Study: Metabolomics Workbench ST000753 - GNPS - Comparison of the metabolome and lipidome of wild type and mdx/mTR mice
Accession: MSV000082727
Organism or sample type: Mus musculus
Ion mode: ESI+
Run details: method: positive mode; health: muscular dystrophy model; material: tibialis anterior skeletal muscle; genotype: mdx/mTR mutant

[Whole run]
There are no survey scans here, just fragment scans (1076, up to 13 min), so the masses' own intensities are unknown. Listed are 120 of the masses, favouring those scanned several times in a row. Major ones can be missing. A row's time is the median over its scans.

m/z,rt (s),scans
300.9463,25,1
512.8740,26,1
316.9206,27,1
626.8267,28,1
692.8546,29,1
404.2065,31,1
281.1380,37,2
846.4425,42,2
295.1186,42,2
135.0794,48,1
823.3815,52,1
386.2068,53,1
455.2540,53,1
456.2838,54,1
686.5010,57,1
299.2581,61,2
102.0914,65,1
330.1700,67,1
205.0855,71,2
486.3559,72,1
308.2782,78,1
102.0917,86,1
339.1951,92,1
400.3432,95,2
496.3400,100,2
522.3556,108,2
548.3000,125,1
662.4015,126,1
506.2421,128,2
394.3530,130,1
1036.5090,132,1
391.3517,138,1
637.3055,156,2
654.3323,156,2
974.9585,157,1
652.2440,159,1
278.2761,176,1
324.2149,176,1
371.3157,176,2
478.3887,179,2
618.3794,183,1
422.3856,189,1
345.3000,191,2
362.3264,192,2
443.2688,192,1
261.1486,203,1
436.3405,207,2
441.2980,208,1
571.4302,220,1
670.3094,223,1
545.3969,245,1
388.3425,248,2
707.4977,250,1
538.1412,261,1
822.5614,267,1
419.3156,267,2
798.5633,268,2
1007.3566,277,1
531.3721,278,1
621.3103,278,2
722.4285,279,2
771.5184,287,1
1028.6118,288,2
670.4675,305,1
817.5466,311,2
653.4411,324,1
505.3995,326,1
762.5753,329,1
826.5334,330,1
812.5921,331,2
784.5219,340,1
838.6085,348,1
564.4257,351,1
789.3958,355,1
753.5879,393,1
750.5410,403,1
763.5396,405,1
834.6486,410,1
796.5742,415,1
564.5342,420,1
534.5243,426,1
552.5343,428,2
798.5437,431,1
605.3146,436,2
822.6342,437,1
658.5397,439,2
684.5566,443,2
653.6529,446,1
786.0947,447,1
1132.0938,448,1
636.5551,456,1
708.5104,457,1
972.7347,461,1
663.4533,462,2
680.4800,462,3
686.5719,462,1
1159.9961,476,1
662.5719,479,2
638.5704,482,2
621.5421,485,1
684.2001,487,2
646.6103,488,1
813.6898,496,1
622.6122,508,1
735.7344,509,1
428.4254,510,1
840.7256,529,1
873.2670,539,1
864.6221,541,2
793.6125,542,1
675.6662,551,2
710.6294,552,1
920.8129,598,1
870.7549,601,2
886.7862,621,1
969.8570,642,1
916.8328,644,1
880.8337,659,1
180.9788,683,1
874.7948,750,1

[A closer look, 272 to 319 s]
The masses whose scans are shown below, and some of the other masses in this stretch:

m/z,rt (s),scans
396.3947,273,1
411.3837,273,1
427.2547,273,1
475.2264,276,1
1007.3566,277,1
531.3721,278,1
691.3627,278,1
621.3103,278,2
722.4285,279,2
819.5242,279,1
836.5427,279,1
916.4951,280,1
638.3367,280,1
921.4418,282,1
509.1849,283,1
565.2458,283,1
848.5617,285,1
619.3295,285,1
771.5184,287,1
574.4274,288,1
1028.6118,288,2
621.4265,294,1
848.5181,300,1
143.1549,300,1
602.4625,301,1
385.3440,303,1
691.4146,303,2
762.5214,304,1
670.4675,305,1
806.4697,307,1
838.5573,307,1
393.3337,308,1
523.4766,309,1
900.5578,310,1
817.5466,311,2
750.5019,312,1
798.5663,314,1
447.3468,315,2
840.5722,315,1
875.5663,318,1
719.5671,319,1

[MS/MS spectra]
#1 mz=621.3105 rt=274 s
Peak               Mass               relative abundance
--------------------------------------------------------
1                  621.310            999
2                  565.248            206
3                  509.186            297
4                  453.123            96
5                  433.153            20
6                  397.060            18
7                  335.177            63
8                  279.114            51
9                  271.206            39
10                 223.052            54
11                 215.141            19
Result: Likely formula C33H50O7P2 ([M+H]+, ion C33H51O7P2+).
Annotated peaks:
  621.310 = C33H51O7P2+ precursor
  565.248 = C29H43O7P2+ loss of C4H8
  509.186 = C25H35O7P2+
  453.123 = C21H27O7P2+
  433.153 = C19H31O7P2+
  397.060 = C17H19O7P2+
  335.177 = C19H28O3P+
  279.114 = C15H20O3P+
  271.206 = C19H27O+
  223.052 = C11H12O3P+

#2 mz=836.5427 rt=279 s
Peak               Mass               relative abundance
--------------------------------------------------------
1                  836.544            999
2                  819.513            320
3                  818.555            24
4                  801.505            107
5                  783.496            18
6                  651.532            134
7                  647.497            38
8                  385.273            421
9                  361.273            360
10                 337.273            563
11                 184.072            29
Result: Likely formula C46H75O10P ([M+NH4]+, ion C46H79NO10P+).
Annotated peaks:
  836.544 = C46H79NO10P+ precursor
  819.513 = C46H76O10P+ loss of NH3
  801.505 = C46H74O9P+ loss of H2O + NH3
  361.273 = C23H37O3+
  337.273 = C21H37O3+
  184.072 = C5H15NO4P+

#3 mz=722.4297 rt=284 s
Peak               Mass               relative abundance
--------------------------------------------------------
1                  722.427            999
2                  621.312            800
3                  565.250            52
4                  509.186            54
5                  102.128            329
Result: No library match. Ranked ion formulas (unconfirmed): C35H64NO14+, score 0.15. Low-mass fragments fit 102.128 C6H16N+.

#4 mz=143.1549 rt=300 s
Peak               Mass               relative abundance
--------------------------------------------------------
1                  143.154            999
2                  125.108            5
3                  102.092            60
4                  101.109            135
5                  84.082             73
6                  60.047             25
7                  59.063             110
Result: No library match. Formula: undetermined. Mass differences fit C3H6 to 101.109, C3H9N to 84.082.

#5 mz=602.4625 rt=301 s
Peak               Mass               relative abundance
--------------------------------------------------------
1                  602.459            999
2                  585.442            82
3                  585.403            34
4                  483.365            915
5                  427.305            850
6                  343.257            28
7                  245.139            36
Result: Likely formula C33H60O8 ([M+NH4]+, ion C33H64NO8+).
Structure candidates for C33H60O8 [M+NH4]+, most likely first:
  CCCCCCCCC(=O)OCC(COC(=O)CCCC)(COC(=O)CCCC)COC(=O)CCCCCCCC 0.19
  other 0.81
Annotated peaks:
  602.459 = C33H64NO8+ precursor
  483.365 = C28H51O6+
  427.305 = C24H43O6+

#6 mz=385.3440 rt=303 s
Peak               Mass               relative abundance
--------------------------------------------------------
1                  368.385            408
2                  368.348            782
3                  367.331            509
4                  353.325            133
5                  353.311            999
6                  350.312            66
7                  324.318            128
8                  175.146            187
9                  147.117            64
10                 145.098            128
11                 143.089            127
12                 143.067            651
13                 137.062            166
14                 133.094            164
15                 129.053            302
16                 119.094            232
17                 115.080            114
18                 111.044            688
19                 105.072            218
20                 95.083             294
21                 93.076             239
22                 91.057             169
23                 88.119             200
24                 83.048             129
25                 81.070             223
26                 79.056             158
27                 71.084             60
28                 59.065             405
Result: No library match. Formula: undetermined. Low-mass fragments fit 147.117 C11H15+, 81.070 C6H9+, 71.084 C5H11+.

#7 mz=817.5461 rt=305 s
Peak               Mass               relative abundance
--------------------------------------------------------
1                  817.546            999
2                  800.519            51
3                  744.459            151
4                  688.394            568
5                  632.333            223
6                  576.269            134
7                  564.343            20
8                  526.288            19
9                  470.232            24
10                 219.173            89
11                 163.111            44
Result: Ion formula probably C48H73N4O7+. This scan alone may not settle the call.
Annotated peaks:
  817.546 = C48H73N4O7+ precursor
  800.519 = C48H70N3O7+ loss of NH3
  744.459 = C44H62N3O7+ loss of C4H11N
  688.394 = C40H54N3O7+
  632.333 = C36H46N3O7+
  576.269 = C32H38N3O7+
  470.232 = C30H32NO4+
  219.173 = C15H23O+

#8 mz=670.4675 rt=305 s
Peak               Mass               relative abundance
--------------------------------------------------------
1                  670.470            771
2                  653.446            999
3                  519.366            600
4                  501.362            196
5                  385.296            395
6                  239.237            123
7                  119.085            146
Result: Ion formula probably C40H64NO7+.
Annotated peaks:
  670.470 = C40H64NO7+ precursor
  519.366 = C31H51O6+
  385.296 = C22H41O5+
  239.237 = C16H31O+
  119.085 = C9H11+

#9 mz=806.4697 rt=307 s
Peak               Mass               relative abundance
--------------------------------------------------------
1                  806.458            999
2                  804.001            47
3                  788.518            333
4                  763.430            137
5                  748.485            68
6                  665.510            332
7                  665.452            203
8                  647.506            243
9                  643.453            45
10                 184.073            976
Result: Ion formula probably C45H70NNaO8P+. This ion alone may not settle the call.
Annotated peaks:
  763.430 = C43H65NaO8P+ loss of C2H5N
  665.452 = C43H62NaO4+
  647.506 = C43H67O4+

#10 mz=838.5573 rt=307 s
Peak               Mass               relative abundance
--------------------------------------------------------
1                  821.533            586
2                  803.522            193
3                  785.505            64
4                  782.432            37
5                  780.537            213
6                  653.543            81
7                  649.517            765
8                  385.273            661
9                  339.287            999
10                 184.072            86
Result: Fragments are those of a phosphatidylglycerol (or its isomer BMP). Mass fits PG 40:7, C46H77O10P, as [M+NH4]+.
Annotated peaks:
  821.533 = C46H78O10P+ loss of NH3
  803.522 = C46H76O9P+ loss of H2O + NH3
  339.287 = C21H39O3+

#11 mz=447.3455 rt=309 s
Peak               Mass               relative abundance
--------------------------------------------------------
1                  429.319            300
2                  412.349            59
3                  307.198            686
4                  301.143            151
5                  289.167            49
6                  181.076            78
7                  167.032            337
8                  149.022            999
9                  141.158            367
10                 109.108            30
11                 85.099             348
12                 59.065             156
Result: Likely formula C28H46O4 ([M+H]+, ion C28H47O4+).

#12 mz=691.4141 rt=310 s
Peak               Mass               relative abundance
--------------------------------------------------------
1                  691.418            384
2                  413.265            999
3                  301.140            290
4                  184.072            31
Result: Likely formula C40H60O8 ([M+Na]+, ion C40H60NaO8+).
Annotated peaks:
  691.418 = C40H60NaO8+ precursor
  413.265 = C24H38NaO4+
  301.140 = C16H22NaO4+

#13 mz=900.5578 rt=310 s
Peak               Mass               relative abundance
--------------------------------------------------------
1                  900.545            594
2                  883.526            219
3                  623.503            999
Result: Fragments are those of a phosphatidylinositol. Mass fits PI 38:6, C47H79O13P, as [M+NH4]+.

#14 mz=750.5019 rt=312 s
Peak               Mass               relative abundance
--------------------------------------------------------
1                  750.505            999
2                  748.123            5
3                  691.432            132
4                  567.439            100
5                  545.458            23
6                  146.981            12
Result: Likely formula C40H74NO8P ([M+Na]+, ion C40H74NNaO8P+).
Annotated peaks:
  750.505 = C40H74NNaO8P+ precursor
  691.432 = C37H65NaO8P+ loss of C3H9N
  146.981 = C2H5NaO4P+

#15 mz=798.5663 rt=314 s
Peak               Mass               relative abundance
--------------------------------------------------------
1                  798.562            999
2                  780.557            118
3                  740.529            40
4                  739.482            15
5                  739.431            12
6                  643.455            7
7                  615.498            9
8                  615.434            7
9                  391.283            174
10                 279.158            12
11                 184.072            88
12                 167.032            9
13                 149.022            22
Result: Likely formula C44H80NO9P ([M+H]+, ion C44H81NO9P+).
Annotated peaks:
  798.562 = C44H81NO9P+ precursor
  780.557 = C44H79NO8P+ loss of H2O
  615.498 = C39H67O5+
  391.283 = C24H39O4+
  279.158 = C16H23O4+
  184.072 = C5H15NO4P+

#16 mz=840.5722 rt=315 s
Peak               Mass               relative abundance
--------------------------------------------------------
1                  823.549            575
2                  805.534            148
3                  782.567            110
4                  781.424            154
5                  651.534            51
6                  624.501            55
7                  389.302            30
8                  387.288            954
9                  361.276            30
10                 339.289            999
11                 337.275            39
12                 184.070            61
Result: Likely formula C46H79O10P ([M+NH4]+, ion C46H83NO10P+).
Annotated peaks:
  823.549 = C46H80O10P+ loss of NH3
  805.534 = C46H78O9P+ loss of H2O + NH3
  782.567 = C44H81NO8P+ loss of C2H2O2
  387.288 = C25H39O3+
  339.289 = C21H39O3+

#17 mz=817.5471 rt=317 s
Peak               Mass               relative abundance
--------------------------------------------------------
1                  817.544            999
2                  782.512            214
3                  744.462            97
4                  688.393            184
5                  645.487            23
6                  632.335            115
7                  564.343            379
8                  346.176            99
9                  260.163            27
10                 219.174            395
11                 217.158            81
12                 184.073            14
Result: Likely formula C48H69N3O7 ([M+NH4]+, ion C48H73N4O7+). Class: Benzene and substituted derivatives.
Structure candidates for C48H69N3O7 [M+NH4]+, most likely first:
  CC(C)(C)c1cc(Cn2c(=O)n(Cc3cc(C(C)(C)C)c(O)c(C(C)(C)C)c3)c(=O)n(C(O)c3cc(C(C)(C)C)c(O)c(C(C)(C)C)c3)c2=O)cc(C(C)(C)C)c1O (in silico) 0.12
  CC(C)(C)c1cc(Cn2c(=O)n(Cc3cc(C(C)(C)C)c(O)c(C(C)(C)C)c3)c(=O)n(Cc3cc(C(C)(C)C)c(O)c(C(C)(C)CO)c3)c2=O)cc(C(C)(C)C)c1O (in silico) 0.04
  other 0.84
Annotated peaks:
  817.544 = C48H73N4O7+ precursor
  782.512 = C48H68N3O6+ loss of H2O + NH3
  688.393 = C40H54N3O7+
  645.487 = C43H65O4+
  632.335 = C36H46N3O7+
  564.343 = C33H46N3O5+
  346.176 = C18H24N3O4+
  219.174 = C15H23O+
  217.158 = C15H21O+

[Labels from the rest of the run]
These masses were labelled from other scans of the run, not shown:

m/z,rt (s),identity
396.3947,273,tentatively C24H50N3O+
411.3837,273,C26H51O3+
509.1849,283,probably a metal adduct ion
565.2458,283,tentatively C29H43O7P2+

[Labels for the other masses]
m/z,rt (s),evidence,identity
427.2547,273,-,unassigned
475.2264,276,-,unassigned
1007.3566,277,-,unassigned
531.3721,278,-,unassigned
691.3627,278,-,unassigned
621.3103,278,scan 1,probably C33H50O7P2 [M+H]+
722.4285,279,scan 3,unassigned
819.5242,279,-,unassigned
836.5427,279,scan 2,probably C46H75O10P [M+NH4]+
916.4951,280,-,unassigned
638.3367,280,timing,probably [M+NH4]+ of the molecule that gives 621.3103 (C33H50O7P2)
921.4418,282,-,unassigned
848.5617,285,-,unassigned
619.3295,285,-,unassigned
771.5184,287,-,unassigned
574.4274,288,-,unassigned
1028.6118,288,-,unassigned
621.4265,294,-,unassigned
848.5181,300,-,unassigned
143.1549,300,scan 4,unassigned
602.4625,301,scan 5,probably C33H60O8 [M+NH4]+
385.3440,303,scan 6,unassigned
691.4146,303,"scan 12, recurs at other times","probably C40H60O8 [M+Na]+ (perhaps background, or a peak's tail)"
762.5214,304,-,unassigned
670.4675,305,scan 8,tentatively C40H64NO7+
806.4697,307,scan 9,tentatively C45H70NNaO8P+
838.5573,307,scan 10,"PG 40:7 or its isomer BMP, C46H77O10P [M+NH4]+"
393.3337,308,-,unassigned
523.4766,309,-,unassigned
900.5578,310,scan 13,"PI 38:6, C47H79O13P [M+NH4]+"
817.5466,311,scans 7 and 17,probably C48H69N3O7 [M+NH4]+
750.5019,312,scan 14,probably C40H74NO8P [M+Na]+
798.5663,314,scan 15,probably C44H80NO9P [M+H]+
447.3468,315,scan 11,probably C28H46O4 [M+H]+
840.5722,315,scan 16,probably C46H79O10P [M+NH4]+
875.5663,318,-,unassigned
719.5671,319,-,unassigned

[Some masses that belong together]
- At 278 s, 2 masses probably come from one molecule, C33H50O7P2: 621.3103 [M+H]+ and 638.3367 [M+NH4]+.